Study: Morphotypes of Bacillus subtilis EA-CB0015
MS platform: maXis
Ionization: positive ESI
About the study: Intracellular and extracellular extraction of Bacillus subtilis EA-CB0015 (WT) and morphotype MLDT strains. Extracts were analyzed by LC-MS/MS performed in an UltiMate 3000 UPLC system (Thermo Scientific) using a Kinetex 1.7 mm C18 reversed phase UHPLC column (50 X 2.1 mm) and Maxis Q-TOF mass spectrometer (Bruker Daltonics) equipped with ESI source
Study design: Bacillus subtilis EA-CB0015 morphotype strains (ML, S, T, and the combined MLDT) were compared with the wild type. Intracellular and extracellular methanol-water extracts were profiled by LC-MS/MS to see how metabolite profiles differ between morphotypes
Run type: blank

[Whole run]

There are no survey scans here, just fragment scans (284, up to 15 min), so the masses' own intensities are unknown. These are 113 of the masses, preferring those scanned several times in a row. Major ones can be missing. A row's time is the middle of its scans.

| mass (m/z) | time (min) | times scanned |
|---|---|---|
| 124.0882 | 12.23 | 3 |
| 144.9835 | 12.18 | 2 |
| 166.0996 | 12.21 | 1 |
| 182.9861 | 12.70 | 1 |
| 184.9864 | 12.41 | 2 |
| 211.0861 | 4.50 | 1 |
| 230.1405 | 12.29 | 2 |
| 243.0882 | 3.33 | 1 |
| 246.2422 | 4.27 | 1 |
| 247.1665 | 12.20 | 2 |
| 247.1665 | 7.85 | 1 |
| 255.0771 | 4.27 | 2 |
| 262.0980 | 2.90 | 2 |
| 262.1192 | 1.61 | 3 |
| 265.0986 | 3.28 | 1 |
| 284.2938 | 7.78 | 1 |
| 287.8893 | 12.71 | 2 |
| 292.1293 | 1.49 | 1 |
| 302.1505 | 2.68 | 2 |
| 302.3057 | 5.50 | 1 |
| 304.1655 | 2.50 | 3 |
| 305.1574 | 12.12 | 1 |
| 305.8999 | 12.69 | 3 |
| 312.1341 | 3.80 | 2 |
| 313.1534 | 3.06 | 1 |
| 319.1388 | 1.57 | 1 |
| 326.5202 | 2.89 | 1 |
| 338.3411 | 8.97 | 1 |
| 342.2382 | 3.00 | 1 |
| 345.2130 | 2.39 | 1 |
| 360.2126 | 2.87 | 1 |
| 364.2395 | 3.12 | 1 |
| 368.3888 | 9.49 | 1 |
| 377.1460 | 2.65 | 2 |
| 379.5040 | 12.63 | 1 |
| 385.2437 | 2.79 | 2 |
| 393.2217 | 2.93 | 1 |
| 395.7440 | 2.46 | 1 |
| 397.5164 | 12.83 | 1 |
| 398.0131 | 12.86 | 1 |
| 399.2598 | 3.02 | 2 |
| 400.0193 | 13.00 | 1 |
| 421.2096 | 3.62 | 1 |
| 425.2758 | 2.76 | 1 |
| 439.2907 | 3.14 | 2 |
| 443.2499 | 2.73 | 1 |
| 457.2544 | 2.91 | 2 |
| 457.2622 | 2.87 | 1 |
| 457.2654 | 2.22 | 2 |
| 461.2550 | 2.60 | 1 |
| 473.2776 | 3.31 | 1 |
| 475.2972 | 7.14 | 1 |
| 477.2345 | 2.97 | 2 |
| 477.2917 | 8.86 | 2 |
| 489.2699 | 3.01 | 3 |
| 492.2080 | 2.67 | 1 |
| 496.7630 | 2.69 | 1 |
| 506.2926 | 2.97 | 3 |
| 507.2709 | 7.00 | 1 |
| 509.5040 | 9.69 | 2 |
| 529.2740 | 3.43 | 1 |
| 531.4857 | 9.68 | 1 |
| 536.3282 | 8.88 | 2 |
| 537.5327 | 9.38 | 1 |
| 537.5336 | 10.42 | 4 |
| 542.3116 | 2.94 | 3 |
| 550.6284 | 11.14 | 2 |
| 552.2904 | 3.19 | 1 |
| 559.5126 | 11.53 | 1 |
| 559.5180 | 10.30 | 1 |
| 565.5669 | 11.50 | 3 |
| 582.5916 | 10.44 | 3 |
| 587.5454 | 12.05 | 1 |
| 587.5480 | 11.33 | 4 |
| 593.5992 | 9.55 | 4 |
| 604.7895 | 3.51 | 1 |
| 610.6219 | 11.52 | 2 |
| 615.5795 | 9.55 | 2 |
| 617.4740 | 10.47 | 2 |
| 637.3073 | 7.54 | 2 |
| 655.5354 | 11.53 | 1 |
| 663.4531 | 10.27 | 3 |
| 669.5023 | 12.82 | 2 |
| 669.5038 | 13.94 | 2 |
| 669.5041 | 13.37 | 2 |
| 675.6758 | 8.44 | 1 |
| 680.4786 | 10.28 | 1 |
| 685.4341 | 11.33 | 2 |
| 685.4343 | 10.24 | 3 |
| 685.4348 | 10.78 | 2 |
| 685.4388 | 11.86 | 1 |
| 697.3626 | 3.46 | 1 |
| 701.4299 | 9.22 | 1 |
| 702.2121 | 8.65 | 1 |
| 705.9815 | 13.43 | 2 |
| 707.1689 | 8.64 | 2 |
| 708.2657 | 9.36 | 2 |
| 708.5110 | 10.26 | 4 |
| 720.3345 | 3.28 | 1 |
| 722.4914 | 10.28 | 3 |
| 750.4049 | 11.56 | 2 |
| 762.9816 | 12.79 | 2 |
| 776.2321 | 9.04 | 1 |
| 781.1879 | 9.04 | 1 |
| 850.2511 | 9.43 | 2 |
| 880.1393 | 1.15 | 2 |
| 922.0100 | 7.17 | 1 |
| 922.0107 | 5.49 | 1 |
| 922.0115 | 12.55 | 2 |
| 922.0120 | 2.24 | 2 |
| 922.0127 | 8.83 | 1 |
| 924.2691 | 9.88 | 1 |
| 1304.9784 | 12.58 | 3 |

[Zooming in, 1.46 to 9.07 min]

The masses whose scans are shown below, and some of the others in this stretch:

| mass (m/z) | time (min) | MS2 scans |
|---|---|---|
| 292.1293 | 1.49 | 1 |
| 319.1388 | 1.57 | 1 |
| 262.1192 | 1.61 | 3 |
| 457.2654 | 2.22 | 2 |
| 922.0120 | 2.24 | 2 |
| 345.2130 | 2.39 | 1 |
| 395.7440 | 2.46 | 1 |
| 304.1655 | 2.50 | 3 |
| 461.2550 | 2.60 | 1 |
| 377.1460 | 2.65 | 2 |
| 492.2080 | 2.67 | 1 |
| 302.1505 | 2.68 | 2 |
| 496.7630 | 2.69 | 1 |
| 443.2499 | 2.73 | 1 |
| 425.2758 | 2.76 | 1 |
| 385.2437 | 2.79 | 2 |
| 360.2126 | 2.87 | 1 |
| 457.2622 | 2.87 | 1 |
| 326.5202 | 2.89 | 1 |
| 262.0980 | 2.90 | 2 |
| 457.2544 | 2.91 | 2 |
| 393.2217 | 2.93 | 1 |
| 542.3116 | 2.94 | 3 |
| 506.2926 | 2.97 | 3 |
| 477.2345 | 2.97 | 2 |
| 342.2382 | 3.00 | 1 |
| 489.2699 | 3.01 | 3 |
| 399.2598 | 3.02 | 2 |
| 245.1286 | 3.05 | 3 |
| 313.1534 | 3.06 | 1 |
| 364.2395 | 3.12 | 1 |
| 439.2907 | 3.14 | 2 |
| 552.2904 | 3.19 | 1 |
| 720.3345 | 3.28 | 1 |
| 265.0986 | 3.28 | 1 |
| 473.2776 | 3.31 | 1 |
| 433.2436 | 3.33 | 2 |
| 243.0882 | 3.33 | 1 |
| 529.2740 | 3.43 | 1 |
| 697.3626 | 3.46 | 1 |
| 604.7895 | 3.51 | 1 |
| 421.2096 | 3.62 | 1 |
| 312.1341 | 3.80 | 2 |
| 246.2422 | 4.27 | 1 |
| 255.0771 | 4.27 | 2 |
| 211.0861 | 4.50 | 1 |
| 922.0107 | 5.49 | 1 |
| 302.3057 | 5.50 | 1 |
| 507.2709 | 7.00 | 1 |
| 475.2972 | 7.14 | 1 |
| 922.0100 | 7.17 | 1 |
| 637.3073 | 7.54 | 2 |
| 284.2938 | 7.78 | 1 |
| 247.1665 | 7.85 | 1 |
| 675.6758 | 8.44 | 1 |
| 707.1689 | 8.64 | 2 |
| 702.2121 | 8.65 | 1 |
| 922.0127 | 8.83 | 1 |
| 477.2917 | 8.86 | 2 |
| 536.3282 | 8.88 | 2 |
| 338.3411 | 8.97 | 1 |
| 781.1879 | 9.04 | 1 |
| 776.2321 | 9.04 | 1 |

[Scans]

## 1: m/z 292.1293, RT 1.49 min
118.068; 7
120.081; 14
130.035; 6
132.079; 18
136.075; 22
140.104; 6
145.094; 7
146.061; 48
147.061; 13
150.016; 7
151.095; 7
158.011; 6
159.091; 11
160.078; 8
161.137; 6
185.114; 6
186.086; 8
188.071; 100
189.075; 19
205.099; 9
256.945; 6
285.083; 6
Likely formula C14H17N3O4 ([M+H]+, ion C14H18N3O4+). Estimated probability 0.78. Class: Carboxylic acids and derivatives.
Peaks:
- 205.099: C11H13N2O2+ loss of C3H5NO2
- 188.071: C11H10NO2+ loss of C3H8N2O2
- 159.091: C10H11N2+ loss of C4H7NO4
- 146.061: C9H8NO+ loss of C5H10N2O3
- 136.075: C8H10NO+ loss of C6H8N2O3
- 120.081: C8H10N+ loss of C6H8N2O4
Structure candidates, most likely first:
- NC(CO)C(=O)NC(Cc1c[nH]c2ccccc12)C(=O)O as [M+H]+ (38%)
- 2-(ethenoxycarbonylamino)-3-(1H-indol-3-yl)propanoic acid, C=COC(=O)NC(Cc1c[nH]c2ccccc12)C(=O)O as [M+NH4]+ (12%)
- other (50%)

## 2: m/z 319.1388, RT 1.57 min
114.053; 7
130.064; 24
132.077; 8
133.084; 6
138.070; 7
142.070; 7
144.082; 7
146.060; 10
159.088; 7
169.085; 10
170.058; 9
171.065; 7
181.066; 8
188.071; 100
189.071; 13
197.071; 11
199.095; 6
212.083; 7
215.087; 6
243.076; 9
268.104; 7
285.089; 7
Tentative composition C14H23O8+. The call may need more than this one scan. Much of the strong signal is not assigned to this ion.

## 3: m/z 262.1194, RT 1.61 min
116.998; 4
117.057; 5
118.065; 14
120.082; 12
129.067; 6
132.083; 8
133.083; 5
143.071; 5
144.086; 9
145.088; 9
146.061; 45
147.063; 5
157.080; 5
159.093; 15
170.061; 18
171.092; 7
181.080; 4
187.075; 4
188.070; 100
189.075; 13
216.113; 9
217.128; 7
Tentatively Glycyl-tryptophan, NCC(=O)NC(Cc1c[nH]c2ccccc12)C(=O)O or a related isomer (C13H15N3O3, [M+H]+). Estimated probability 0.69. Class: Carboxylic acids and derivatives.
Peaks:
- 216.113: C12H14N3O+ loss of CH2O2
- 188.070: C11H10NO2+ loss of C2H6N2O
- 187.075: C12H11O2+ loss of CH5N3O
- 171.092: C11H11N2+ loss of C2H5NO3
- 170.061: C11H8NO+ loss of C2H8N2O2
- 159.093: C10H11N2+ loss of C3H5NO3
- 146.061: C9H8NO+ loss of C4H8N2O2
- 145.088: C7H13O3+ loss of C6H3N3
- 143.071: C7H11O3+ loss of C6H5N3
- 129.067: C5H9N2O2+ loss of C8H7NO
- 120.082: C8H10N+ loss of C5H6N2O3
- 118.065: C8H8N+ loss of C5H8N2O3

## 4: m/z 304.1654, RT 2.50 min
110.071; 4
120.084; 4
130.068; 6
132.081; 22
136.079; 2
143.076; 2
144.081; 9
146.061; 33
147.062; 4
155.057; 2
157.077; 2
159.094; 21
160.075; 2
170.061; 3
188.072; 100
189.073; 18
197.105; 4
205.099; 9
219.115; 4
Tentatively Val-trp, CC(C)C(N)C(=O)NC(Cc1c[nH]c2ccccc12)C(=O)O or a related isomer (C16H21N3O3, [M+H]+). Estimated probability 0.61. Class: Carboxylic acids and derivatives.
Peaks:
- 219.115: C12H15N2O2+ loss of C4H7NO
- 205.099: C11H13N2O2+ loss of C5H9NO
- 188.072: C11H10NO2+ loss of C5H12N2O
- 146.061: C9H8NO+ loss of C7H14N2O2
- 144.081: C10H10N+ loss of C6H12N2O3
- 132.081: C9H10N+ loss of C7H12N2O3
- 110.071: C5H8N3+ loss of C11H14O3

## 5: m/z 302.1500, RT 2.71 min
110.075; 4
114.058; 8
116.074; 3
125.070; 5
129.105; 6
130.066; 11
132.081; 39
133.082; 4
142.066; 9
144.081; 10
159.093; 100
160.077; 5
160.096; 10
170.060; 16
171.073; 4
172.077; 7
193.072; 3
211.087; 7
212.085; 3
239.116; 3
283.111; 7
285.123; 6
Likely trp-pro, NC(Cc1c[nH]c2ccccc12)C(=O)N1CCCC1C(=O)O or a close isomer (C16H19N3O3, [M+H]+). Estimated probability 0.82.
Peaks:
- 285.123: C16H17N2O3+ loss of NH3
- 211.087: C13H11N2O+ loss of C3H9NO2
- 172.077: C11H10NO+ loss of C5H10N2O2
- 170.060: C11H8NO+ loss of C5H12N2O2
- 160.077: C10H10NO+ loss of C6H10N2O2
- 159.093: C10H11N2+ loss of C6H9NO3
- 144.081: C10H10N+ loss of C6H10N2O3
- 142.066: C10H8N+ loss of C6H12N2O3
- 132.081: C9H10N+ loss of C7H10N2O3
- 130.066: C9H8N+ loss of C7H12N2O3
- 125.070: C6H9N2O+ loss of C10H11NO2

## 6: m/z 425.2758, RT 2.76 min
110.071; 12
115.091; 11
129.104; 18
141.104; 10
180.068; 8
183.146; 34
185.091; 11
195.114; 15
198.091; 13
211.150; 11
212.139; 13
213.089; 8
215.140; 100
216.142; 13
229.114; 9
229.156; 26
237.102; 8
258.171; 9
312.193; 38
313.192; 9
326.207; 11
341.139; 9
Likely formula C21H36N4O5 ([M+H]+, ion C21H37N4O5+). Estimated probability 0.89. Class: Polypeptides. This scan alone may not settle the call.
Peaks:
- 326.207: C16H28N3O4+ loss of C5H9NO
- 313.192: C19H25N2O2+
- 312.193: C15H26N3O4+ loss of C6H11NO
- 258.171: C13H24NO4+ loss of C8H13N3O
- 229.156: C11H21N2O3+ loss of C10H16N2O2
- 215.140: C10H19N2O3+
- 213.089: C9H13N2O4+
- 212.139: C10H18N3O2+
- 211.150: C16H19+
- 198.091: C13H12NO+
- 195.114: C10H15N2O2+
- 185.091: C8H13N2O3+
- 141.104: C7H13N2O+
- 129.104: C6H13N2O+
- 110.071: C5H8N3+
Structure candidates for C21H36N4O5 [M+H]+, most likely first:
- CCC(C)C(N)C(=O)N1CCCC1C(=O)N1CCCC1C(=O)NC(C(=O)O)C(C)C (in silico) (7%)
- CC(C)CC(N)C(=O)N1CCCC1C(=O)N1CCCC1C(=O)NC(C(=O)O)C(C)C (in silico) (4%)
- other (89%)

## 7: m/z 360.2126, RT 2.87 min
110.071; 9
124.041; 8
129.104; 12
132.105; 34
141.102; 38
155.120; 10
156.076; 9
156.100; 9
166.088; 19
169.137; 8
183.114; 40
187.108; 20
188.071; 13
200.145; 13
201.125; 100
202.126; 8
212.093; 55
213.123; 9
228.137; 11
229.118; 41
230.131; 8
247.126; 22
Tentative composition C16H30N3O6+. Estimated probability 0.59.
Peaks:
- 229.118: C10H17N2O4+ loss of C6H13NO2
- 228.137: C15H18NO+
- 213.123: C10H17N2O3+ loss of C6H13NO3
- 212.093: C10H14NO4+ loss of C6H16N2O2
- 201.125: C9H17N2O3+ loss of C7H13NO3
- 200.145: C14H18N+
- 188.071: C11H10NO2+
- 187.108: C8H15N2O3+ loss of C8H15NO3
- 183.114: C9H15N2O2+ loss of C7H15NO4
- 166.088: C9H12NO2+ loss of C7H18N2O4
- 141.102: C7H13N2O+
- 129.104: C6H13N2O+
- 110.071: C5H8N3+
Structure candidates for C16H29N3O6 [M+H]+, most likely first:
- Asp-Ile-Ile, CCC(C)C(NC(=O)C(NC(=O)C(N)CC(=O)O)C(C)CC)C(=O)O (20%)
- Asp-Ile-Leu, CCC(C)C(NC(=O)C(N)CC(=O)O)C(=O)NC(CC(C)C)C(=O)O (9%)
- Asp-Leu-Leu, CC(C)CC(NC(=O)C(CC(C)C)NC(=O)C(N)CC(=O)O)C(=O)O (7%)
- Leu-Asp-Leu, CC(C)CC(N)C(=O)NC(CC(=O)O)C(=O)NC(CC(C)C)C(=O)O (5%)
- Asp-Leu-Ile, CCC(C)C(NC(=O)C(CC(C)C)NC(=O)C(N)CC(=O)O)C(=O)O (4%)
- other (55%)

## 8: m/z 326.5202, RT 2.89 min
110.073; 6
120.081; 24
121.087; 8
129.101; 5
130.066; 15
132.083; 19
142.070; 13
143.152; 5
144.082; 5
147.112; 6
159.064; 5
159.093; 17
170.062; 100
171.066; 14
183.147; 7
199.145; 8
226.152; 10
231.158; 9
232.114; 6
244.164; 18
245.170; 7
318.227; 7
Low-mass fragments fit 120.081 C8H10N+. Possible markers: 120.081 (phenylalanine immonium).

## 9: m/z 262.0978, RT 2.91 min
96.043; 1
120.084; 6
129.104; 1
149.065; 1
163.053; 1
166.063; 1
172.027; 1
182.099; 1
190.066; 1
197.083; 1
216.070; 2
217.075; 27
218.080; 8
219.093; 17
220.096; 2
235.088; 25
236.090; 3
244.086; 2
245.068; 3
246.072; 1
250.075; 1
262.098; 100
Tentatively 10H-indolo[3,2-b]quinoline-11-carboxamide, NC(=O)c1c2ccccc2nc2c1[nH]c1ccccc12 (C16H11N3O, [M+H]+). Estimated probability 0.51.
Peaks:
- 262.098: precursor
- 244.086: C16H10N3+ loss of H2O
- 235.088: C15H11N2O+ loss of HCN
- 219.093: C15H11N2+ loss of HNCO
- 217.075: C15H9N2+ loss of CH3NO
- 190.066: C14H8N+ loss of C2H4N2O
Structure candidates for C16H11N3O [M+H]+, most likely first:
- 10H-indolo[3,2-b]quinoline-11-carboxamide, NC(=O)c1c2ccccc2nc2c1[nH]c1ccccc12 (51%)
- other (49%)

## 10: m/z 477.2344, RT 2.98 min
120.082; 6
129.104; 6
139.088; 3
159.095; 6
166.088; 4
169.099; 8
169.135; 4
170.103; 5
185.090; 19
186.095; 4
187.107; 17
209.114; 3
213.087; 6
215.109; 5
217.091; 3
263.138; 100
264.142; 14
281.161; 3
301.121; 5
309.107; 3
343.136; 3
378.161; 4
Tentative composition C23H33N4O7+. Estimated probability 0.59.
Peaks:
- 263.138: C14H19N2O3+
- 215.109: C14H15O2+
- 213.087: C9H13N2O4+
- 187.107: C8H15N2O3+
- 169.099: C8H13N2O2+
- 166.088: C9H12NO2+
- 129.104: C6H13N2O+
- 120.082: C8H10N+

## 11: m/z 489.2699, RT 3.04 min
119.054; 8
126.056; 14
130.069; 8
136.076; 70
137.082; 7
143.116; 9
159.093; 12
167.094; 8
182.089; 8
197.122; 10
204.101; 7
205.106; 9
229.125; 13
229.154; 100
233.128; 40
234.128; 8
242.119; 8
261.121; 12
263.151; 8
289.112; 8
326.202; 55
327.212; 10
Likely formula C25H36N4O6 ([M+H]+, ion C25H37N4O6+). This scan alone may not settle the call. Estimated probability 0.88.
Peaks:
- 261.121: C9H17N4O5+
- 242.119: C15H16NO2+
- 234.128: C17H16N+
- 233.128: C13H17N2O2+
- 229.154: C11H21N2O3+
- 229.125: C15H17O2+
- 167.094: C7H11N4O+
- 159.093: C10H11N2+
- 136.076: C8H10NO+
- 126.056: C6H8NO2+

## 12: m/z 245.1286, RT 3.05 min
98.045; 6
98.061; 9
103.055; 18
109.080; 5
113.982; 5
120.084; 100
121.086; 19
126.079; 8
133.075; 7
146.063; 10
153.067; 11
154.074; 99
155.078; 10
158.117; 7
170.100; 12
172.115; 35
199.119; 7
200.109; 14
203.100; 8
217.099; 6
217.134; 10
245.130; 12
Likely formula C14H16N2O2 ([M+H]+, ion C14H17N2O2+). Much of the strong signal is not assigned to this ion.

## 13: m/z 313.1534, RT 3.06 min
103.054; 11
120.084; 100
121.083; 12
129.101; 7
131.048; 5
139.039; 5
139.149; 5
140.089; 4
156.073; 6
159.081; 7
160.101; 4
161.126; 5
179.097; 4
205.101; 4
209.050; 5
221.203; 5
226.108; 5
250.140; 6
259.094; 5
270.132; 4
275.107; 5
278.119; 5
Likely formula C18H20N2O3 ([M+H]+, ion C18H21N2O3+). Much of the strong signal is not assigned to this ion.

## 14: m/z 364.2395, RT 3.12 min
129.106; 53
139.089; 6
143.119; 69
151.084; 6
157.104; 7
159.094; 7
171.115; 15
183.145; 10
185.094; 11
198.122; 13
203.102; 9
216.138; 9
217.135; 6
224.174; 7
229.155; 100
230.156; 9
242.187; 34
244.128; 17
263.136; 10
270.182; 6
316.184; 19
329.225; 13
Tentative composition C23H30N3O+. This scan alone may not settle the call.

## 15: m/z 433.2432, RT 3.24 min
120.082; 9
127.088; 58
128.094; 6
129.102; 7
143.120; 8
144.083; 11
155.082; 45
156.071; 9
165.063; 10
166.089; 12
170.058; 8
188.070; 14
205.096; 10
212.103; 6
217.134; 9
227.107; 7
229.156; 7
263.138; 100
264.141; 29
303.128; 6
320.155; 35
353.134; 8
Tentative composition C22H33N4O5+. Estimated probability 0.58.
Peaks:
- 263.138: C14H19N2O3+ loss of C8H14N2O2
- 229.156: C11H21N2O3+
- 227.107: C15H15O2+
- 217.134: C13H17N2O+
- 212.103: C9H14N3O3+
- 188.070: C11H10NO2+
- 155.082: C7H11N2O2+
- 129.102: C6H13N2O+
- 127.088: C6H11N2O+
- 120.082: C8H10N+
Structure candidates for C22H32N4O5 [M+H]+, most likely first:
- CC(N)C(=O)NC(C(=O)N1CCCC1C(=O)NC(Cc1ccccc1)C(=O)O)C(C)C (6%)
- CCC(C)C(N)C(=O)NCC(=O)N1CCCC1C(=O)NC(Cc1ccccc1)C(=O)O (in silico) (5%)
- CC(C)CC(N)C(=O)NCC(=O)N1CCCC1C(=O)NC(Cc1ccccc1)C(=O)O (in silico) (3%)
- other (86%)

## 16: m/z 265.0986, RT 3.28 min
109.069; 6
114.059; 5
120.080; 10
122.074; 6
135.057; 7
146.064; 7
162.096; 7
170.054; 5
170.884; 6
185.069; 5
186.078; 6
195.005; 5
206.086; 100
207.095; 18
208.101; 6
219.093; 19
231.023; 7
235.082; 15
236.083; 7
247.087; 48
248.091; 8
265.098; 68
[M+H]+ of C16H12N2O2, probably Perlolyrine, OCc1ccc(-c2nccc3c2[nH]c2ccccc23)o1. Estimated probability 0.71.
Peaks:
- 265.098: precursor
- 247.087: C16H11N2O+ loss of H2O
- 219.093: C15H11N2+ loss of CH2O2
- 135.057: C7H7N2O+ loss of C9H6O
Structure candidates for C16H12N2O2 [M+H]+, most likely first:
- Perlolyrine, OCc1ccc(-c2nccc3c2[nH]c2ccccc23)o1 (71%)
- other (29%)

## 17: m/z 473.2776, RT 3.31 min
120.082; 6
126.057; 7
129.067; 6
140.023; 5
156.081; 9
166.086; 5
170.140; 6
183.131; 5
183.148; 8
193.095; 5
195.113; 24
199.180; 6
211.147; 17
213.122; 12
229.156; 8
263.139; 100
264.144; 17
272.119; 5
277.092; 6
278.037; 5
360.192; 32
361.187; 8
Likely formula C25H36N4O5 ([M+H]+, ion C25H37N4O5+). Estimated probability 0.89. Class: Polypeptides. This scan alone may not settle the call.
Peaks:
- 361.187: C18H25N4O4+ loss of C7H12O
- 360.192: C19H26N3O4+ loss of C6H11NO
- 277.092: C12H13N4O4+ loss of C13H24O
- 263.139: C14H19N2O3+
- 229.156: C11H21N2O3+
- 213.122: C10H17N2O3+
- 211.147: C16H19+
- 199.180: C11H23N2O+
- 195.113: C10H15N2O2+
- 166.086: C9H12NO2+
- 156.081: C11H10N+
- 129.067: C5H9N2O2+
- 120.082: C8H10N+

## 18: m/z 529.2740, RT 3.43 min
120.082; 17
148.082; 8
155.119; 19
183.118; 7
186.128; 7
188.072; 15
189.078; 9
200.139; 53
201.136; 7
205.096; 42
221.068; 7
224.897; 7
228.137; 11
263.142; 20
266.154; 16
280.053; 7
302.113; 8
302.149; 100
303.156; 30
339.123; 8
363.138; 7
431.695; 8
Likely formula C26H36N6O6 ([M+H]+, ion C26H37N6O6+). This scan alone may not settle the call. Estimated probability 0.90.
Peaks:
- 266.154: C18H20NO+
- 221.068: C9H9N4O3+
- 201.136: C8H17N4O2+
- 200.139: C9H18N3O2+
- 189.078: C9H9N4O+
- 188.072: C11H10NO2+
- 186.128: C13H16N+
- 183.118: C14H15+
- 155.119: C8H15N2O+
- 120.082: C8H10N+
Structure candidates for C26H36N6O6 [M+H]+, most likely first:
- CCC(C)C(NC(=O)C(N)CC(N)=O)C(=O)N1CCCC1C(=O)NC(Cc1c[nH]c2ccccc12)C(=O)O (in silico) (11%)
- CC(C)CC(NC(=O)C(N)CC(N)=O)C(=O)N1CCCC1C(=O)NC(Cc1c[nH]c2ccccc12)C(=O)O (in silico) (3%)
- other (86%)

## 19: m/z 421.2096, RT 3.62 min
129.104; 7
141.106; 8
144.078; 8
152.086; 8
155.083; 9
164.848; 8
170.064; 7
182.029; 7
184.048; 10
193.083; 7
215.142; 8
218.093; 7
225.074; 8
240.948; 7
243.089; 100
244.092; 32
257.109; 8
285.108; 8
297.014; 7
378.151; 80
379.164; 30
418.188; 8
Neutral losses: C3H6 to 379.164. Low-mass fragments fit 129.104 C6H13N2O+.

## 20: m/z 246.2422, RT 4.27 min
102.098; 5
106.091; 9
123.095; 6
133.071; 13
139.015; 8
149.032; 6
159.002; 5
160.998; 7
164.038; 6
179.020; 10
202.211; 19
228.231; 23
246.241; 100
Ion formula C14H32NO2+; adduct and structure open.

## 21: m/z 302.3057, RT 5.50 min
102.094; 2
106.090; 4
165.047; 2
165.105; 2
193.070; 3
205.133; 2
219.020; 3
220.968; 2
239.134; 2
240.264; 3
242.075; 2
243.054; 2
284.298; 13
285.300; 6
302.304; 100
Likely formula C18H39NO2 ([M+H]+, ion C18H40NO2+).

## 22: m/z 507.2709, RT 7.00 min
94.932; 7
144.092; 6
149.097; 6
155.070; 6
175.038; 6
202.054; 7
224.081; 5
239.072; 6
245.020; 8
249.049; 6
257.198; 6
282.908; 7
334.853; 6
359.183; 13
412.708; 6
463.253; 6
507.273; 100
[M+Na]+ of C29H40O6, probably CCCc1ccc(C2OC(C(O)CO)C3OC(c4ccc(CCC)cc4)OC(CCC)C3O2)cc1. Another ion of the same compound would help confirm this. Estimated probability 0.74.
Peaks:
- 507.273: precursor
- 359.183: C19H28NaO5+ loss of C10H12O
- 239.072: C15H11O3+
- 175.038: C8H8NaO3+
- 155.070: C8H11O3+
- 149.097: C10H13O+

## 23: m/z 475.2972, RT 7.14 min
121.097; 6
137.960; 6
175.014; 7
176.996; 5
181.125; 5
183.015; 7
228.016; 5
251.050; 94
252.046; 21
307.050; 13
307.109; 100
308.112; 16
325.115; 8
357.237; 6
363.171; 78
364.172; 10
Likely formula C28H43O4P ([M+H]+, ion C28H44O4P+). Estimated probability 0.88.
Peaks:
- 363.171: C20H28O4P+ loss of C8H16
- 307.109: C16H20O4P+ loss of C12H24
- 175.014: C6H8O4P+

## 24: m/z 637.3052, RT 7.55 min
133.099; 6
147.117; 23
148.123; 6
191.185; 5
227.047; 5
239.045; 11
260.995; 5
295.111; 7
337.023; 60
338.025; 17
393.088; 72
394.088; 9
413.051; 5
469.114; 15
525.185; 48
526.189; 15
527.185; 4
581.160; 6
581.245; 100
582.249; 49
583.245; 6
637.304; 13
Tentative composition C33H51O8P2+. Estimated probability 0.58.
Peaks:
- 637.304: precursor
- 581.245: C29H43O8P2+ loss of C4H8
- 525.185: C25H35O8P2+ loss of C8H16
- 393.088: C15H23O8P2+
- 239.045: C4H17O7P2+
- 227.047: C10H12O4P+
- 147.117: C11H15+
Structure candidates for C33H50O8P2 [M+H]+, most likely first:
- CC(C)(C)c1ccc(OP2(=O)OCC3(CO2)COP(=O)(Oc2ccc(C(C)(C)C)cc2C(C)(C)C)OC3)c(C(C)(C)C)c1 (47%)
- other (53%)

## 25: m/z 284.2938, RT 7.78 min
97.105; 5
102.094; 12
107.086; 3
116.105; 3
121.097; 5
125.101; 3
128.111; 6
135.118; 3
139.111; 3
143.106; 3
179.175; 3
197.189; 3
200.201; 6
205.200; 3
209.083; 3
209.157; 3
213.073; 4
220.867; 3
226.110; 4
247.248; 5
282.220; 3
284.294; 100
Tentative composition C18H38NO+.

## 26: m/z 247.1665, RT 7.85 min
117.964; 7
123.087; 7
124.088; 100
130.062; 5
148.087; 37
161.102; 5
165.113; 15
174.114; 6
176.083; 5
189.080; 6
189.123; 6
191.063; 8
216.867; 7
Tentative composition C12H19N6+. Estimated probability 0.74.
Peaks:
- 165.113: C8H13N4+ loss of C4H6N2
- 148.087: C8H10N3+ loss of C4H9N3
- 124.088: C6H10N3+ loss of C6H9N3

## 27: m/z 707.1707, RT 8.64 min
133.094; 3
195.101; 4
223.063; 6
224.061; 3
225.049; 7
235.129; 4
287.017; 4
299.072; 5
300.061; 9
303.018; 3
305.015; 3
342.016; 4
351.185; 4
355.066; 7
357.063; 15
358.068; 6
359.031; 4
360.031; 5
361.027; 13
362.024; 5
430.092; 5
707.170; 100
Likely siloxane background ion. This scan alone may not settle the call. Estimated probability 0.93.

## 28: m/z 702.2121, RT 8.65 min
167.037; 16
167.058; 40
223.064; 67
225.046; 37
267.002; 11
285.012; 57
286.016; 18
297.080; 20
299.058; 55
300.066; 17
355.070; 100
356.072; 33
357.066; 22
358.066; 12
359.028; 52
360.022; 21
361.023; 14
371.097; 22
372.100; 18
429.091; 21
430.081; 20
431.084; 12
Likely siloxane background ion. Estimated probability 0.95.

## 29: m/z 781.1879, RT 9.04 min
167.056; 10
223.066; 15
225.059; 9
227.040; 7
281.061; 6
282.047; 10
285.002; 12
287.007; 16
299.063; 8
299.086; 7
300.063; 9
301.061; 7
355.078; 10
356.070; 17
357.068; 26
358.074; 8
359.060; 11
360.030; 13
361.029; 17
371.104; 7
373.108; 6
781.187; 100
Likely siloxane background ion. This scan alone may not settle the call. Estimated probability 0.93.

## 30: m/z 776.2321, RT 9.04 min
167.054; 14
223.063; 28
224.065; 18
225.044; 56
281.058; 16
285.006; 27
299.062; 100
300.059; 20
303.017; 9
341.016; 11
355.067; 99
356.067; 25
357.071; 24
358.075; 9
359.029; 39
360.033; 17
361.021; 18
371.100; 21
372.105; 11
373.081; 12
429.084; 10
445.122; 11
Likely siloxane background ion. Estimated probability 0.95.

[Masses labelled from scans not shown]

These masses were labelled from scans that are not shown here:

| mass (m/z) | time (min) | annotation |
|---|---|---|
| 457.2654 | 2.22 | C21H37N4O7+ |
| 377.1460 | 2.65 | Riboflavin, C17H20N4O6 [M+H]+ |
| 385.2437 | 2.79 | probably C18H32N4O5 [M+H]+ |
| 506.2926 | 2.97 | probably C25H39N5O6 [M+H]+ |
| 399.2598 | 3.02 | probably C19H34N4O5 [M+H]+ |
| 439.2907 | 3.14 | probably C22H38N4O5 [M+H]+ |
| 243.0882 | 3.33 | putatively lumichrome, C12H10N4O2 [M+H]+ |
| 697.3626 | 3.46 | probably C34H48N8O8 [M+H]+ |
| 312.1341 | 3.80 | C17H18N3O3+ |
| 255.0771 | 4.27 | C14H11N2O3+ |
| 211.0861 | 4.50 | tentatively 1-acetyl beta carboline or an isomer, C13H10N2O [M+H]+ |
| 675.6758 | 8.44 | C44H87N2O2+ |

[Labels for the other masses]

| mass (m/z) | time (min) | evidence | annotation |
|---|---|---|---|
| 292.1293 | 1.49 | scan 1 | probably C14H17N3O4 [M+H]+ |
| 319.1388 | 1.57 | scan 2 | tentatively C14H23O8+ (the spectrum may be mixed) |
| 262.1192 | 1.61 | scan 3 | tentatively Glycyl-tryptophan or an isomer, C13H15N3O3 [M+H]+ |
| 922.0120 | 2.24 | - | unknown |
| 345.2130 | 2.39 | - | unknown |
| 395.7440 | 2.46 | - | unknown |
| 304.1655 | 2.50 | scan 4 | tentatively Val-trp or an isomer, C16H21N3O3 [M+H]+ |
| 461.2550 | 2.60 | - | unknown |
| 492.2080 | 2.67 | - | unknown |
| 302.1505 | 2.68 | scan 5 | likely trp-pro or an isomer, C16H19N3O3 [M+H]+ |
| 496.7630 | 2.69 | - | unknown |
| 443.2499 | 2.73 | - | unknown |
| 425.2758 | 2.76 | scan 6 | probably C21H36N4O5 [M+H]+ |
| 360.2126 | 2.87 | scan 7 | tentatively C16H30N3O6+ |
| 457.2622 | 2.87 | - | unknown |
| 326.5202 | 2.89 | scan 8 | unknown |
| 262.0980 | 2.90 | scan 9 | tentatively 10H-indolo[3,2-b]quinoline-11-carboxamide, C16H11N3O [M+H]+ |
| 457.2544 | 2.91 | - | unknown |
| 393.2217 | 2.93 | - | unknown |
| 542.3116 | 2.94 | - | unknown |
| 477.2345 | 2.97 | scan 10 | tentatively C23H33N4O7+ |
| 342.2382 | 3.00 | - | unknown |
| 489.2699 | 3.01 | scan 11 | probably C25H36N4O6 [M+H]+ |
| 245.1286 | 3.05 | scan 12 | probably C14H16N2O2 [M+H]+ (the spectrum may be mixed) |
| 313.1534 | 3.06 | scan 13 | probably C18H20N2O3 [M+H]+ (the spectrum may be mixed) |
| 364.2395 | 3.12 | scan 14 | tentatively C23H30N3O+ |
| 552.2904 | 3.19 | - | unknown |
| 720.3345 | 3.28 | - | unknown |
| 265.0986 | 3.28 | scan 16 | likely Perlolyrine, C16H12N2O2 [M+H]+ |
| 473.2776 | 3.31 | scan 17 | probably C25H36N4O5 [M+H]+ |
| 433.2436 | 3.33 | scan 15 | tentatively C22H33N4O5+ |
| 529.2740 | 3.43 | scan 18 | probably C26H36N6O6 [M+H]+ |
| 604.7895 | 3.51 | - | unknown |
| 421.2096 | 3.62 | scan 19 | unknown |
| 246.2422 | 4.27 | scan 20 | probably C14H32NO2+ |
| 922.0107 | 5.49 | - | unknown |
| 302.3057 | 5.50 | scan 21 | probably C18H39NO2 [M+H]+ |
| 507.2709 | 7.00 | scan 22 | likely CCCc1ccc(C2OC(C(O)CO)C3OC(c4ccc(CCC)cc4)OC(CCC)C3O2)cc1, C29H40O6 [M+Na]+ |
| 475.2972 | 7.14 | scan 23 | probably C28H43O4P [M+H]+ |
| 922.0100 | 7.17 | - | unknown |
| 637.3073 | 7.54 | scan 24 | tentatively C33H51O8P2+ |
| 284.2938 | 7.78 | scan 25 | tentatively C18H38NO+ |
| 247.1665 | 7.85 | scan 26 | tentatively C12H19N6+ |
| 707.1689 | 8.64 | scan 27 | probably a siloxane background ion |
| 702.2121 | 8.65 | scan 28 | probably a siloxane background ion |
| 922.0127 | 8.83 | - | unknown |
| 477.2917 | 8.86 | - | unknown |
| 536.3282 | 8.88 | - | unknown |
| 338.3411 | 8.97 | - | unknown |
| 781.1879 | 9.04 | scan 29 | probably a siloxane background ion |
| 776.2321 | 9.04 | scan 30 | probably a siloxane background ion |